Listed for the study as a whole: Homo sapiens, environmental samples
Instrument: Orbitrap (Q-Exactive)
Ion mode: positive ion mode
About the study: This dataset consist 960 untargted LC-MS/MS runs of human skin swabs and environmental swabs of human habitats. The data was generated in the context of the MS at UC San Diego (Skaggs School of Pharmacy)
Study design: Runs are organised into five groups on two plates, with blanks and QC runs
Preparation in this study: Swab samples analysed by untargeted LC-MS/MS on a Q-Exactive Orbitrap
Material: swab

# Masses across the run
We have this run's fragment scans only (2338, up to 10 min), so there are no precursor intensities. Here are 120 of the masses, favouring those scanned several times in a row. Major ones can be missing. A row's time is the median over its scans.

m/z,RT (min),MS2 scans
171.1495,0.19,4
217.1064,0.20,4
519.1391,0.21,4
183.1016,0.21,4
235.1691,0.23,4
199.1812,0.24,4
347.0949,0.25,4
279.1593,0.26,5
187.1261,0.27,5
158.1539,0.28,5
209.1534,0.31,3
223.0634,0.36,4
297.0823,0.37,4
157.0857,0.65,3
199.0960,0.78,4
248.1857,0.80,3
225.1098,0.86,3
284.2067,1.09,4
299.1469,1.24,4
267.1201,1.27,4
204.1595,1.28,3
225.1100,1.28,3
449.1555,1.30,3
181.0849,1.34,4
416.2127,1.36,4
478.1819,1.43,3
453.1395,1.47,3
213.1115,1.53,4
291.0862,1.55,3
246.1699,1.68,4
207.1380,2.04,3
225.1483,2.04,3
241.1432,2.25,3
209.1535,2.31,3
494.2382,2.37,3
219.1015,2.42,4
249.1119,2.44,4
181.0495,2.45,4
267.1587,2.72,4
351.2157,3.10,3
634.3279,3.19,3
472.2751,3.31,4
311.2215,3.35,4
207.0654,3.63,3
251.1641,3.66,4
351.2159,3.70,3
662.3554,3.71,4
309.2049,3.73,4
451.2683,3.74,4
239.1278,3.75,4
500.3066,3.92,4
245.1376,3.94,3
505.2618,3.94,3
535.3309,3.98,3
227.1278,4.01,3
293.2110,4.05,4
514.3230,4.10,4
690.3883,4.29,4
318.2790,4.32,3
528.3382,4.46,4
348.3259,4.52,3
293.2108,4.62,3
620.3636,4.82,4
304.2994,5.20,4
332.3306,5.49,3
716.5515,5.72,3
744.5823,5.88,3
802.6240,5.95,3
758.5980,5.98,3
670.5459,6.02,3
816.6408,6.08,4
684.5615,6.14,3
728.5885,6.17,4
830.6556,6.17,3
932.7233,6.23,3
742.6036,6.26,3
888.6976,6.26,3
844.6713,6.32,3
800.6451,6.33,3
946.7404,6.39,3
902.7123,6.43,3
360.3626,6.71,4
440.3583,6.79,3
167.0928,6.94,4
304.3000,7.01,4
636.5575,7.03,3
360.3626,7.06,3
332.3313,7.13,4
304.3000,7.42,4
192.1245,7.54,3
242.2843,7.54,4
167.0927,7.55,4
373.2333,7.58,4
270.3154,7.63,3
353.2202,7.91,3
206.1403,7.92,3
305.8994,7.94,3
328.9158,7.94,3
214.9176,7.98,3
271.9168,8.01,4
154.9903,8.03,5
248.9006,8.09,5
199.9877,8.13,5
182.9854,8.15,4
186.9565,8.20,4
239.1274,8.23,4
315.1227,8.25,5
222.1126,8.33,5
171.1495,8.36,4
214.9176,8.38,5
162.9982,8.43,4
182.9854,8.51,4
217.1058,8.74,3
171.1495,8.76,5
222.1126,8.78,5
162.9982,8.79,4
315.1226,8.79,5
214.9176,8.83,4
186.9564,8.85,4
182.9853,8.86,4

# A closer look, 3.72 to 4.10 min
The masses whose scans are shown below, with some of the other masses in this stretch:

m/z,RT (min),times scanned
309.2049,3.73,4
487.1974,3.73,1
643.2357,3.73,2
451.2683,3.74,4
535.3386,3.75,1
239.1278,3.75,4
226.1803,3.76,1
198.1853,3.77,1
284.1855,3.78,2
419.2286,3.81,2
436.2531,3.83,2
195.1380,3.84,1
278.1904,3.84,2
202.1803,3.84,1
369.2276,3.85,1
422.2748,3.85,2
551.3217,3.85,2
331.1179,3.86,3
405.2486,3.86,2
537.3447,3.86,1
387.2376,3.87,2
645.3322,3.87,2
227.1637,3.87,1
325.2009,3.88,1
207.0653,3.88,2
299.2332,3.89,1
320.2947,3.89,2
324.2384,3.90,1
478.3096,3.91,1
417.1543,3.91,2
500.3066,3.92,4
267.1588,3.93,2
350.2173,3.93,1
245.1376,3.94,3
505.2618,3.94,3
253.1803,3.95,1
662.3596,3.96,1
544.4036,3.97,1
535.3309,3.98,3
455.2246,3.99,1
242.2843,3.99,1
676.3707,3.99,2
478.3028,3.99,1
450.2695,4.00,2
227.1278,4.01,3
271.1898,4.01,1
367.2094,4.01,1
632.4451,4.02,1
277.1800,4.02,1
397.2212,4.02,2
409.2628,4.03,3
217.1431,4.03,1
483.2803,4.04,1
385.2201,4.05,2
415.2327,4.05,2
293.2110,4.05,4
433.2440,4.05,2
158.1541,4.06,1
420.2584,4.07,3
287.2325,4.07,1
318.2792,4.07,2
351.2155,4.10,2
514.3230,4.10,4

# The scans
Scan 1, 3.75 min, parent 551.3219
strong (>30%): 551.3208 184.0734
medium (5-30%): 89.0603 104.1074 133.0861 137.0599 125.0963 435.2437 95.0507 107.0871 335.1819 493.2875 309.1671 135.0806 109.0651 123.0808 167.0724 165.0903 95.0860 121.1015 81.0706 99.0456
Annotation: By mass alone: 135.0806 C9H11O+, 125.0963 C8H13O+, 123.0808 C8H11O+, 121.1015 C9H13+, 109.0651 C7H9O+, 104.1074 C5H14NO+, 95.0860 C7H11+, 89.0603 C4H9O2+, 81.0706 C6H9+. Commonly read as 104.1074 (choline), 89.0603 (polyethylene glycol unit), though other structures fit.

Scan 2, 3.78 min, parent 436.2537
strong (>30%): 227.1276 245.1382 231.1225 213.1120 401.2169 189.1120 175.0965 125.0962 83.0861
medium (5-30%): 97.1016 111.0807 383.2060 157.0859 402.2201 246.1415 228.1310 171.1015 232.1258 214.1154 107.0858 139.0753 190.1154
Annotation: Tentative composition C20H38NO9+.
Annotated peaks: m/z 83.0861 C6H11+; m/z 97.1016 C7H13+; m/z 107.0858 C8H11+; m/z 111.0807 C7H11O+; m/z 125.0962 C8H13O+; m/z 139.0753 C8H11O2+; m/z 157.0859 C8H13O3+; m/z 171.1015 C9H15O3+; m/z 175.0965 C8H15O4+; m/z 189.1120 C9H17O4+; m/z 213.1120 C11H17O4+; m/z 227.1276 C12H19O4+; m/z 231.1225 C11H19O5+; m/z 245.1382 C12H21O5+; m/z 383.2060 C20H31O7+ (loss of 2 H2O + NH3); m/z 401.2169 C20H33O8+ (loss of H2O + NH3)

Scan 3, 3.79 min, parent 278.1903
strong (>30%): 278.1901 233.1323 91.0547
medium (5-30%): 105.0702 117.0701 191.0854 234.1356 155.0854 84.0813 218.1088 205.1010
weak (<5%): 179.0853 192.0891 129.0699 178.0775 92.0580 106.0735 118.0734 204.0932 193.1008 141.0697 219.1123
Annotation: [M+H]+, C20H23N, CN(C)CCC=C1c2ccccc2CCc2ccccc21, Amitriptyline [level 2]. Belongs to Dibenzocycloheptenes.
Annotated peaks: m/z 84.0813 C5H10N+; m/z 91.0547 C7H7+ benzyl/tropylium; m/z 105.0702 C8H9+; m/z 117.0701 C9H9+; m/z 129.0699 C10H9+; m/z 141.0697 C11H9+; m/z 155.0854 C12H11+; m/z 179.0853 C14H11+ (loss of C6H13N); m/z 191.0854 C15H11+ (loss of C5H13N); m/z 193.1008 C15H13+ (loss of C5H11N); m/z 205.1010 C16H13+ from *C=C1c2ccccc2CCc2ccccc21; m/z 218.1088 C17H14+•; m/z 233.1323 C18H17+ (loss of C2H7N); m/z 278.1901 precursor

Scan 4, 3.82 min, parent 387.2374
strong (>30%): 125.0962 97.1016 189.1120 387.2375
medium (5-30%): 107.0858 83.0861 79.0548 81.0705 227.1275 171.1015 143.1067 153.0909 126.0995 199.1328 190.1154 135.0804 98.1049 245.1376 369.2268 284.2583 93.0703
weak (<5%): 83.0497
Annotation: Composition C20H35O7+; not identified further.
Annotated peaks: m/z 79.0548 C6H7+; m/z 81.0705 C6H9+; m/z 83.0497 C5H7O+; m/z 83.0861 C6H11+; m/z 93.0703 C7H9+; m/z 97.1016 C7H13+; m/z 107.0858 C8H11+; m/z 125.0962 C8H13O+; m/z 135.0804 C9H11O+; m/z 143.1067 C8H15O2+; m/z 153.0909 C9H13O2+; m/z 171.1015 C9H15O3+; m/z 189.1120 C9H17O4+; m/z 199.1328 C11H19O3+; m/z 227.1275 C12H19O4+; m/z 245.1376 C12H21O5+; m/z 369.2268 C20H33O6+ (loss of H2O); m/z 387.2375 precursor

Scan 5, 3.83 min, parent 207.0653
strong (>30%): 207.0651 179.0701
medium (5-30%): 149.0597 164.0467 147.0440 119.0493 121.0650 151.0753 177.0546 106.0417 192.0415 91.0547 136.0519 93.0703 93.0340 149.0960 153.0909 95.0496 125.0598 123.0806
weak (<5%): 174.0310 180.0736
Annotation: Composition C11H11O4+; not identified further.
Annotated peaks: m/z 91.0547 C7H7+; m/z 93.0340 C6H5O+; m/z 93.0703 C7H9+; m/z 95.0496 C6H7O+; m/z 106.0417 C7H6O+•; m/z 119.0493 C8H7O+ (loss of C3H4O3); m/z 121.0650 C8H9O+ (loss of C3H2O3); m/z 123.0806 C8H11O+ (loss of C3O3); m/z 125.0598 C7H9O2+ (loss of C4H2O2); m/z 136.0519 C8H8O2+•; m/z 147.0440 C9H7O2+ (loss of C2H4O2); m/z 149.0597 C9H9O2+ (loss of C2H2O2); m/z 151.0753 C9H11O2+ (loss of C2O2); m/z 164.0467 C9H8O3+•; m/z 174.0310 C10H6O3+•; m/z 177.0546 C10H9O3+ (loss of CH2O); m/z 179.0701 C10H11O3+ (loss of CO); m/z 192.0415 C10H8O4+•; m/z 207.0651 precursor

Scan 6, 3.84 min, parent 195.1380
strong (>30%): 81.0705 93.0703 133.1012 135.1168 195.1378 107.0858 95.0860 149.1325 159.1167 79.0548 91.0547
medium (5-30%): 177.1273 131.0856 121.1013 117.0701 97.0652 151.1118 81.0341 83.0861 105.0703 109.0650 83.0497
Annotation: Composition C12H19O2+; not identified further.
Annotated peaks: m/z 79.0548 C6H7+; m/z 81.0341 C5H5O+; m/z 81.0705 C6H9+; m/z 83.0497 C5H7O+; m/z 83.0861 C6H11+; m/z 91.0547 C7H7+; m/z 93.0703 C7H9+; m/z 95.0860 C7H11+; m/z 97.0652 C6H9O+ (loss of C6H10O); m/z 105.0703 C8H9+ (loss of C4H10O2); m/z 107.0858 C8H11+ (loss of C4H8O2); m/z 109.0650 C7H9O+ (loss of C5H10O); m/z 117.0701 C9H9+; m/z 121.1013 C9H13+ (loss of C3H6O2); m/z 131.0856 C10H11+; m/z 135.1168 C10H15+ (loss of C2H4O2); m/z 149.1325 C11H17+ (loss of CH2O2); m/z 151.1118 C10H15O+ (loss of C2H4O); m/z 159.1167 C12H15+ (loss of 2 H2O); m/z 177.1273 C12H17O+ (loss of H2O); m/z 195.1378 precursor

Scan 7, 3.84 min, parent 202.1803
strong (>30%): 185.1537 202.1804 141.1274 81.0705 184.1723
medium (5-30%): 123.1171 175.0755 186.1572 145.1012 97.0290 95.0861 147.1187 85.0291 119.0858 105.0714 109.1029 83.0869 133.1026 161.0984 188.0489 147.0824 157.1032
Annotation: Composition C11H24NO2+; not identified further.
Annotated peaks: m/z 81.0705 C6H9+; m/z 85.0291 C4H5O2+; m/z 95.0861 C7H11+; m/z 123.1171 C9H15+; m/z 141.1274 C9H17O+ (loss of C2H7NO); m/z 185.1537 C11H21O2+ (loss of NH3); m/z 202.1804 precursor

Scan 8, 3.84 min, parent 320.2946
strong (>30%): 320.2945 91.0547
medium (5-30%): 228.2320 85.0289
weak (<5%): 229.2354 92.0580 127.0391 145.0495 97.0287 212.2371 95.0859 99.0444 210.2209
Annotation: Likely formula C21H38NO ([M]+, ion C21H38NO+). Likely class: Benzene and substituted derivatives.
Chance of each structure for C21H38NO [M]+: benzyl-(12-hydroxydodecyl)-dimethylazanium, C[N+](C)(CCCCCCCCCCCCO)Cc1ccccc1, p=0.48; benzyl-(2-hydroxydodecyl)-dimethylazanium, CCCCCCCCCCC(O)C[N+](C)(C)Cc1ccccc1, p=0.12; benzyl-(11-hydroxydodecyl)-dimethylazanium, CC(O)CCCCCCCCCC[N+](C)(C)Cc1ccccc1, p=0.10; other, p=0.30
Annotated peaks: m/z 91.0547 C7H7+; m/z 228.2320 C14H30NO+ (loss of C7H8); m/z 320.2945 precursor

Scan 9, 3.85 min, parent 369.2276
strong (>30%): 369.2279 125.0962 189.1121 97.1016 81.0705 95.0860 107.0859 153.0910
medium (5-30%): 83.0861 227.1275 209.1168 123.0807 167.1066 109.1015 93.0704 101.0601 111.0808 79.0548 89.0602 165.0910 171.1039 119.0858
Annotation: Composition C20H33O6+; not identified further.
Annotated peaks: m/z 79.0548 C6H7+; m/z 81.0705 C6H9+; m/z 83.0861 C6H11+; m/z 89.0602 C4H9O2+; m/z 93.0704 C7H9+; m/z 95.0860 C7H11+; m/z 97.1016 C7H13+; m/z 101.0601 C5H9O2+; m/z 107.0859 C8H11+; m/z 109.1015 C8H13+; m/z 111.0808 C7H11O+; m/z 119.0858 C9H11+; m/z 123.0807 C8H11O+; m/z 125.0962 C8H13O+; m/z 153.0910 C9H13O2+; m/z 165.0910 C10H13O2+; m/z 167.1066 C10H15O2+; m/z 189.1121 C9H17O4+; m/z 209.1168 C12H17O3+; m/z 227.1275 C12H19O4+; m/z 369.2279 precursor

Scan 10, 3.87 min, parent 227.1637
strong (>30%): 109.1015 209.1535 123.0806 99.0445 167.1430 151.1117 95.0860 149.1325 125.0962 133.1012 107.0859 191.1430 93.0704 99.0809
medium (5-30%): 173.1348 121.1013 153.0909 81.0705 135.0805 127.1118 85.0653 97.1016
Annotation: Likely formula C13H22O3 ([M+H]+, ion C13H23O3+).
Annotated peaks: m/z 81.0705 C6H9+; m/z 85.0653 C5H9O+; m/z 93.0704 C7H9+; m/z 95.0860 C7H11+; m/z 97.1016 C7H13+; m/z 99.0445 C5H7O2+; m/z 99.0809 C6H11O+; m/z 107.0859 C8H11+; m/z 109.1015 C8H13+; m/z 121.1013 C9H13+; m/z 123.0806 C8H11O+; m/z 125.0962 C8H13O+; m/z 127.1118 C8H15O+; m/z 149.1325 C11H17+ (loss of C2H6O3); m/z 151.1117 C10H15O+ (loss of C3H8O2); m/z 153.0909 C9H13O2+ (loss of C4H10O); m/z 167.1430 C11H19O+ (loss of C2H4O2); m/z 191.1430 C13H19O+ (loss of 2 H2O); m/z 209.1535 C13H21O2+ (loss of H2O)

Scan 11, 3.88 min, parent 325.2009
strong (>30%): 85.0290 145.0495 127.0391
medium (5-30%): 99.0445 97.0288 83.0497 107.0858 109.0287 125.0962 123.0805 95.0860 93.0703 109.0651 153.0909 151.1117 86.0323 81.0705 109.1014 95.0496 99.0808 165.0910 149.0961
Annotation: Composition C18H29O5+; not identified further.
Annotated peaks: m/z 81.0705 C6H9+; m/z 83.0497 C5H7O+; m/z 85.0290 C4H5O2+; m/z 93.0703 C7H9+; m/z 95.0496 C6H7O+; m/z 95.0860 C7H11+; m/z 97.0288 C5H5O2+; m/z 99.0445 C5H7O2+; m/z 99.0808 C6H11O+; m/z 107.0858 C8H11+; m/z 109.0287 C6H5O2+; m/z 109.0651 C7H9O+; m/z 109.1014 C8H13+; m/z 123.0805 C8H11O+; m/z 125.0962 C8H13O+; m/z 127.0391 C6H7O3+; m/z 145.0495 C6H9O4+; m/z 149.0961 C10H13O+; m/z 151.1117 C10H15O+; m/z 153.0909 C9H13O2+; m/z 165.0910 C10H13O2+

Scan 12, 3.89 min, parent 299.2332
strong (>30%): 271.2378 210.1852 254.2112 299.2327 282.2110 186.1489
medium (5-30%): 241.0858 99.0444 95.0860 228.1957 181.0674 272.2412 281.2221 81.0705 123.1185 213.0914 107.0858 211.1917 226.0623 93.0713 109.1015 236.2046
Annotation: Tentative composition C16H31N2O3+.
Annotated peaks: m/z 81.0705 C6H9+; m/z 95.0860 C7H11+; m/z 99.0444 C5H7O2+; m/z 107.0858 C8H11+; m/z 109.1015 C8H13+; m/z 186.1489 C10H20NO2+; m/z 210.1852 C13H24NO+ (loss of C3H7NO2); m/z 228.1957 C13H26NO2+ (loss of C3H5NO); m/z 254.2112 C15H28NO2+ (loss of CH3NO); m/z 271.2378 C15H31N2O2+ (loss of CO); m/z 281.2221 C16H29N2O2+ (loss of H2O); m/z 299.2327 precursor

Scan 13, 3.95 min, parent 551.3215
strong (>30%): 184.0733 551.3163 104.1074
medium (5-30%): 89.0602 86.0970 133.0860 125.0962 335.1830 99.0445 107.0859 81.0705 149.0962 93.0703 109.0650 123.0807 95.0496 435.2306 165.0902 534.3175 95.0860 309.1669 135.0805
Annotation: By mass alone: 149.0962 C10H13O+, 135.0805 C9H11O+, 125.0962 C8H13O+, 123.0807 C8H11O+, 109.0650 C7H9O+, 107.0859 C8H11+, 104.1074 C5H14NO+, 99.0445 C5H7O2+, 95.0860 C7H11+, 95.0496 C6H7O+, 93.0703 C7H9+, 89.0602 C4H9O2+, 86.0970 C5H12N+, 81.0705 C6H9+. Commonly read as 104.1074 (choline), 89.0602 (polyethylene glycol unit), though other structures fit.

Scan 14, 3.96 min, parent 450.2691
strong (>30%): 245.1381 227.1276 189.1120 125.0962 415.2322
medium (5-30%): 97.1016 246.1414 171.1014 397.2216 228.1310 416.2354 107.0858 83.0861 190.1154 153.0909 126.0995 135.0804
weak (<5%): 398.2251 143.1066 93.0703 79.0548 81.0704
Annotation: Tentative composition C21H40NO9+.
Annotated peaks: m/z 83.0861 C6H11+; m/z 97.1016 C7H13+; m/z 107.0858 C8H11+; m/z 125.0962 C8H13O+; m/z 135.0804 C9H11O+; m/z 153.0909 C9H13O2+; m/z 171.1014 C9H15O3+; m/z 189.1120 C9H17O4+; m/z 227.1276 C12H19O4+; m/z 245.1381 C12H21O5+; m/z 397.2216 C21H33O7+ (loss of 2 H2O + NH3); m/z 415.2322 C21H35O8+ (loss of H2O + NH3)

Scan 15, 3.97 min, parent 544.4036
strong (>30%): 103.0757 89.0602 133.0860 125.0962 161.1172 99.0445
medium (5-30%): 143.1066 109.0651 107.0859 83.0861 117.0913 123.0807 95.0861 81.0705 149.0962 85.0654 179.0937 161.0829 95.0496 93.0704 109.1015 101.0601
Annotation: Likely formula C26H54O10 ([M+NH4]+, ion C26H58NO10+). This scan alone may not settle the call.
Chance of each structure for C26H54O10 [M+NH4]+: CC(O)COC(C)COC(C)COC(C)COC(C)COC(C)COC(C)COC(C)COCCO (in silico), p=0.12; CCOCC(O)COC(C)COC(C)COC(C)COC(C)COC(C)COC(C)COC(C)CO, p=0.04; CC(CO)OCC(C)OCC(C)OCC(C)OCC(C)OCC(C)OCC(C)OCC(C)OCCO (in silico), p=0.04; other, p=0.80
Annotated peaks: m/z 81.0705 C6H9+; m/z 83.0861 C6H11+; m/z 85.0654 C5H9O+; m/z 89.0602 C4H9O2+; m/z 93.0704 C7H9+; m/z 95.0496 C6H7O+; m/z 95.0861 C7H11+; m/z 99.0445 C5H7O2+; m/z 101.0601 C5H9O2+; m/z 103.0757 C5H11O2+; m/z 107.0859 C8H11+; m/z 109.0651 C7H9O+; m/z 109.1015 C8H13+; m/z 117.0913 C6H13O2+; m/z 123.0807 C8H11O+; m/z 125.0962 C8H13O+; m/z 143.1066 C8H15O2+; m/z 149.0962 C10H13O+; m/z 161.0829 C10H11NO+•; m/z 161.1172 C8H17O3+; m/z 179.0937 C10H13NO2+•

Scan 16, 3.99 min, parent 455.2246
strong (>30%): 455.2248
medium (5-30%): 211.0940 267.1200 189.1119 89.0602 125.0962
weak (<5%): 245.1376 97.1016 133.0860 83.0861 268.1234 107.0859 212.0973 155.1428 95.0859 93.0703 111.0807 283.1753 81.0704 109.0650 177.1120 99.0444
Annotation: Tentative composition C21H36NaO9+.
Annotated peaks: m/z 81.0704 C6H9+; m/z 83.0861 C6H11+; m/z 89.0602 C4H9O2+; m/z 93.0703 C7H9+; m/z 95.0859 C7H11+; m/z 97.1016 C7H13+; m/z 99.0444 C5H7O2+; m/z 107.0859 C8H11+; m/z 109.0650 C7H9O+; m/z 111.0807 C7H11O+; m/z 125.0962 C8H13O+; m/z 155.1428 C10H19O+; m/z 177.1120 C8H17O4+; m/z 189.1119 C9H17O4+; m/z 211.0940 C9H16NaO4+; m/z 245.1376 C12H21O5+; m/z 267.1200 C12H20NaO5+; m/z 283.1753 C12H27O7+; m/z 455.2248 precursor

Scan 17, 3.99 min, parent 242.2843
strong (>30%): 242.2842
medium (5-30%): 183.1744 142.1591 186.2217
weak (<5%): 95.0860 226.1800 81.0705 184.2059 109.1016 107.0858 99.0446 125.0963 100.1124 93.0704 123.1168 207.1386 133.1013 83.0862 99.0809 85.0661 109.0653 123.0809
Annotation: Composition C16H36N+; not identified further.

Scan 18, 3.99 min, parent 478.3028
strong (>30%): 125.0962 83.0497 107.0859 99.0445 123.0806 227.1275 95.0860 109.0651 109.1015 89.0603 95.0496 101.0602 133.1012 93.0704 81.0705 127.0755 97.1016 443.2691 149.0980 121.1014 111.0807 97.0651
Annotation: Tentative composition C23H44NO9+.
Annotated peaks: m/z 81.0705 C6H9+; m/z 83.0497 C5H7O+; m/z 89.0603 C4H9O2+; m/z 93.0704 C7H9+; m/z 95.0496 C6H7O+; m/z 95.0860 C7H11+; m/z 97.0651 C6H9O+; m/z 97.1016 C7H13+; m/z 99.0445 C5H7O2+; m/z 101.0602 C5H9O2+; m/z 107.0859 C8H11+; m/z 109.0651 C7H9O+; m/z 109.1015 C8H13+; m/z 111.0807 C7H11O+; m/z 121.1014 C9H13+; m/z 123.0806 C8H11O+; m/z 125.0962 C8H13O+; m/z 127.0755 C7H11O2+; m/z 227.1275 C12H19O4+

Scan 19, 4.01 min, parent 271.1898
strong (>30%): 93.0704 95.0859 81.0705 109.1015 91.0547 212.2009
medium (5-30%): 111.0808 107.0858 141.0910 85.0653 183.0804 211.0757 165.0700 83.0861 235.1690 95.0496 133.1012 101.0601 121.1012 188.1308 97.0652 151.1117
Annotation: Likely formula C15H26O4 ([M+H]+, ion C15H27O4+).
Annotated peaks: m/z 81.0705 C6H9+; m/z 83.0861 C6H11+; m/z 85.0653 C5H9O+; m/z 91.0547 C7H7+; m/z 93.0704 C7H9+; m/z 95.0496 C6H7O+; m/z 95.0859 C7H11+; m/z 97.0652 C6H9O+; m/z 101.0601 C5H9O2+; m/z 107.0858 C8H11+; m/z 109.1015 C8H13+; m/z 111.0808 C7H11O+; m/z 121.1012 C9H13+; m/z 141.0910 C8H13O2+; m/z 151.1117 C10H15O+; m/z 235.1690 C15H23O2+ (loss of 2 H2O)

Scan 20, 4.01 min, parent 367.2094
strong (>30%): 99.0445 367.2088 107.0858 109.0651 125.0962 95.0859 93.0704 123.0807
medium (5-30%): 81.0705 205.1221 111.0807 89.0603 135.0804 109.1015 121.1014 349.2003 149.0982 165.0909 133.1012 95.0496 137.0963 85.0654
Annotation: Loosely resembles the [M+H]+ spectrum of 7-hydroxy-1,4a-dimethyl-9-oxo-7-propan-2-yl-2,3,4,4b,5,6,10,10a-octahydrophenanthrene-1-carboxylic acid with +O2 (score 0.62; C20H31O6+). Ranked ion formulas (unconfirmed): C18H32NaO6+ 0.11. Precursor loses H2O to 349.2003. By mass alone: 137.0963 C9H13O+, 135.0804 C9H11O+, 125.0962 C8H13O+, 123.0807 C8H11O+, 121.1014 C9H13+, 111.0807 C7H11O+, 109.1015 C8H13+, 109.0651 C7H9O+, 107.0858 C8H11+, 99.0445 C5H7O2+, 95.0859 C7H11+, 95.0496 C6H7O+, 93.0704 C7H9+, 89.0603 C4H9O2+, 85.0654 C5H9O+, 81.0705 C6H9+. Commonly read as 89.0603 (polyethylene glycol unit), though other structures fit.

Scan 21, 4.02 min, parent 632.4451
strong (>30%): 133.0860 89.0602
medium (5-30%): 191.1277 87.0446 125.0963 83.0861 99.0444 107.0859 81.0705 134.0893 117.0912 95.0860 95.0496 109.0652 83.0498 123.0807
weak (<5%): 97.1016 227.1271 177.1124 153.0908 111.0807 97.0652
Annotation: By mass alone: 125.0963 C8H13O+, 123.0807 C8H11O+, 117.0912 C6H13O2+, 109.0652 C7H9O+, 107.0859 C8H11+, 99.0444 C5H7O2+, 95.0860 C7H11+, 95.0496 C6H7O+, 89.0602 C4H9O2+, 87.0446 C4H7O2+, 83.0861 C6H11+, 83.0498 C5H7O+, 81.0705 C6H9+. Commonly read as 89.0602 (polyethylene glycol unit), though other structures fit.

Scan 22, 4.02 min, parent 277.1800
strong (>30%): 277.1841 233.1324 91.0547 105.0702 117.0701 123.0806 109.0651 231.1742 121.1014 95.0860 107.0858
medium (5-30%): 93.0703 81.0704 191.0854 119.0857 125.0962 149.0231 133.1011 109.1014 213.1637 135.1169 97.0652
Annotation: Precursor loses CH2O2 to 231.1742, CH2O2 + H2O to 213.1637. By mass alone: 135.1169 C10H15+, 125.0962 C8H13O+, 123.0806 C8H11O+, 121.1014 C9H13+, 119.0857 C9H11+, 117.0701 C9H9+, 109.1014 C8H13+, 109.0651 C7H9O+, 107.0858 C8H11+, 105.0702 C8H9+, 97.0652 C6H9O+, 95.0860 C7H11+, 93.0703 C7H9+, 91.0547 C7H7+, 81.0704 C6H9+. Commonly read as 91.0547 (benzyl or tropylium), though other structures fit.

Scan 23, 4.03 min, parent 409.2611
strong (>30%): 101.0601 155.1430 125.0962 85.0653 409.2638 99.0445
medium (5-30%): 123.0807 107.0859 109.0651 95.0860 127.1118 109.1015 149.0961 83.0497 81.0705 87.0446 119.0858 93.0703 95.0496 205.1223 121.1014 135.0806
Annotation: Ranked ion formulas (unconfirmed): C20H41O6S+ 0.76. If right, neutral C20H40O6S, [M+H]+. Under C20H41O6S+: assigned product ions: 205.1223 C13H17O2+, 155.1430 C10H19O+, 149.0961 C10H13O+, 135.0806 C9H11O+, 127.1118 C8H15O+, 125.0962 C8H13O+, 123.0807 C8H11O+, 121.1014 C9H13+, 119.0858 C9H11+, 109.1015 C8H13+, 109.0651 C7H9O+, 107.0859 C8H11+, 101.0601 C5H9O2+, 99.0445 C5H7O2+, 95.0860 C7H11+, 95.0496 C6H7O+, 93.0703 C7H9+, 87.0446 C4H7O2+, 85.0653 C5H9O+, 83.0497 C5H7O+, 81.0705 C6H9+.

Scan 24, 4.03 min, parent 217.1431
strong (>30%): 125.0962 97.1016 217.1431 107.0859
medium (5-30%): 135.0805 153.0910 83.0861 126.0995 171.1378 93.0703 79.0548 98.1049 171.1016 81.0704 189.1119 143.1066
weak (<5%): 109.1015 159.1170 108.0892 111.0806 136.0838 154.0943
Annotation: Tentatively azelaic acid monoethyl ester, CCOC(=O)CCCCCCCC(=O)O (C11H20O4, [M+H]+).
Chance of each structure for C11H20O4 [M+H]+: azelaic acid monoethyl ester, CCOC(=O)CCCCCCCC(=O)O, p=0.55; Undecanedioic acid, O=C(O)CCCCCCCCCC(=O)O, p=0.03; other, p=0.42
Annotated peaks: m/z 79.0548 C6H7+; m/z 81.0704 C6H9+; m/z 83.0861 C6H11+; m/z 93.0703 C7H9+; m/z 97.1016 C7H13+; m/z 107.0859 C8H11+; m/z 125.0962 C8H13O+ (loss of C3H8O3); m/z 135.0805 C9H11O+; m/z 143.1066 C8H15O2+ (loss of C3H6O2); m/z 153.0910 C9H13O2+; m/z 171.1016 C9H15O3+ (loss of C2H6O); m/z 171.1378 C10H19O2+ (loss of CH2O2); m/z 189.1119 C9H17O4+ (loss of C2H4); m/z 217.1431 precursor

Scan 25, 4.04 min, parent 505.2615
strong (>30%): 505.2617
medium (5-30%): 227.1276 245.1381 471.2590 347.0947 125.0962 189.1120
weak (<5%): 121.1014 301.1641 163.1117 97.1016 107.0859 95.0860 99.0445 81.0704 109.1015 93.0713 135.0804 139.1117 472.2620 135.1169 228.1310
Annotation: Ranked ion formulas (unconfirmed): C28H41O6S+ 0.36; C22H42NaO11+ 0.21. By mass alone: 135.1169 C10H15+, 135.0804 C9H11O+, 125.0962 C8H13O+, 121.1014 C9H13+, 109.1015 C8H13+, 107.0859 C8H11+, 99.0445 C5H7O2+, 97.1016 C7H13+, 95.0860 C7H11+, 81.0704 C6H9+.

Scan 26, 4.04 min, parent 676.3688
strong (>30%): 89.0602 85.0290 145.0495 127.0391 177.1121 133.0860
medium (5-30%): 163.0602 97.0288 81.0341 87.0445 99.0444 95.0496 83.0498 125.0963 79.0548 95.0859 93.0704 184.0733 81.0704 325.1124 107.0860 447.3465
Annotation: Tentative composition C36H54NO11+.
Annotated peaks: m/z 79.0548 C6H7+; m/z 81.0341 C5H5O+; m/z 81.0704 C6H9+; m/z 83.0498 C5H7O+; m/z 85.0290 C4H5O2+; m/z 87.0445 C4H7O2+; m/z 89.0602 C4H9O2+; m/z 93.0704 C7H9+; m/z 95.0496 C6H7O+; m/z 95.0859 C7H11+; m/z 97.0288 C5H5O2+; m/z 99.0444 C5H7O2+; m/z 107.0860 C8H11+; m/z 125.0963 C8H13O+; m/z 127.0391 C6H7O3+; m/z 145.0495 C6H9O4+; m/z 163.0602 C6H11O5+; m/z 177.1121 C8H17O4+; m/z 325.1124 C12H21O10+; m/z 447.3465 C28H47O4+

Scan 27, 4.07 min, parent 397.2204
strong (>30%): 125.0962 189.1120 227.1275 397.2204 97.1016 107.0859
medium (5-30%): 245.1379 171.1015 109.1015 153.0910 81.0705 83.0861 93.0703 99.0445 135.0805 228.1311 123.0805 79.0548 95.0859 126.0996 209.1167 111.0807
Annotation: Ranked ion formulas (unconfirmed): C21H33O7+ 0.14. By mass alone: 135.0805 C9H11O+, 125.0962 C8H13O+, 123.0805 C8H11O+, 111.0807 C7H11O+, 109.1015 C8H13+, 107.0859 C8H11+, 99.0445 C5H7O2+, 97.1016 C7H13+, 95.0859 C7H11+, 93.0703 C7H9+, 83.0861 C6H11+, 81.0705 C6H9+, 79.0548 C6H7+.

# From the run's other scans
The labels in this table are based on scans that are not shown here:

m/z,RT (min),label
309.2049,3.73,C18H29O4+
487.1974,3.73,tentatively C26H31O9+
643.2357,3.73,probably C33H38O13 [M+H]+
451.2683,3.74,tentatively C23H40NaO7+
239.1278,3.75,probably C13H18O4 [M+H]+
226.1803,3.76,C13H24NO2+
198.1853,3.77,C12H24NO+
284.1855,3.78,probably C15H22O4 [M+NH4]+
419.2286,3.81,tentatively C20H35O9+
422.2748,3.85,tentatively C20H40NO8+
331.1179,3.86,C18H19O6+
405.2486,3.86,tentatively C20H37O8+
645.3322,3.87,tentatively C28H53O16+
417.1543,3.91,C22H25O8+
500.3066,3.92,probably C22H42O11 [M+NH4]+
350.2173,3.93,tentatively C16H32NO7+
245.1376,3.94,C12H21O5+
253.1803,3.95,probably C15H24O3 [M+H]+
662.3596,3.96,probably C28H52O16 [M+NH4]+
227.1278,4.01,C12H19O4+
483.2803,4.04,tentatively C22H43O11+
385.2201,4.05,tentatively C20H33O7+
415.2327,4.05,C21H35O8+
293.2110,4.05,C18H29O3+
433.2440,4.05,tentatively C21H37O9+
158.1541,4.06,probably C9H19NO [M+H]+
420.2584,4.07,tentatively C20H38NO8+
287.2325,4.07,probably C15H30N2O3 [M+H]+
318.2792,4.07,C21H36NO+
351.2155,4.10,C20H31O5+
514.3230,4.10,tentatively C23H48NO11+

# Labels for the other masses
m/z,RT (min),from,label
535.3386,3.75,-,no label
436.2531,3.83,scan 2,tentatively C20H38NO9+
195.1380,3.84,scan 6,C12H19O2+
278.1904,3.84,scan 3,"putatively Amitriptyline, C20H23N [M+H]+"
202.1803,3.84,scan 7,C11H24NO2+
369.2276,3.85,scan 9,C20H33O6+
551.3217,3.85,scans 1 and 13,no label
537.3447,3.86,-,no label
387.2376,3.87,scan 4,C20H35O7+
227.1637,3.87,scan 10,probably C13H22O3 [M+H]+
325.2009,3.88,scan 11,C18H29O5+
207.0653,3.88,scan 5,C11H11O4+
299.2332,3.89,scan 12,tentatively C16H31N2O3+
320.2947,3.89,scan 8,probably C21H38NO [M]+
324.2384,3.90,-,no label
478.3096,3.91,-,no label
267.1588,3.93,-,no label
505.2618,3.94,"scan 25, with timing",probably [M+Na]+ of the molecule that gives 500.3066 (C22H42O11)
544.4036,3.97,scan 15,probably C26H54O10 [M+NH4]+
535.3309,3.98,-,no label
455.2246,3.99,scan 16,tentatively C21H36NaO9+
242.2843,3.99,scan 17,probably C16H36N+
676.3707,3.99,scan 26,tentatively C36H54NO11+
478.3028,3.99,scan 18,tentatively C23H44NO9+
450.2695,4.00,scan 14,tentatively C21H40NO9+
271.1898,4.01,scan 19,probably C15H26O4 [M+H]+
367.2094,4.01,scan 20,no label
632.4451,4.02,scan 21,no label
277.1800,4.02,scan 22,no label
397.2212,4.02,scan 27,no label
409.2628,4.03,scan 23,no label
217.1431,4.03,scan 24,"tentatively azelaic acid monoethyl ester, C11H20O4 [M+H]+"

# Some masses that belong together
- At 3.92 min, 2 masses probably come from one molecule, C22H42O11: 500.3066 [M+NH4]+ and 505.2618 [M+Na]+.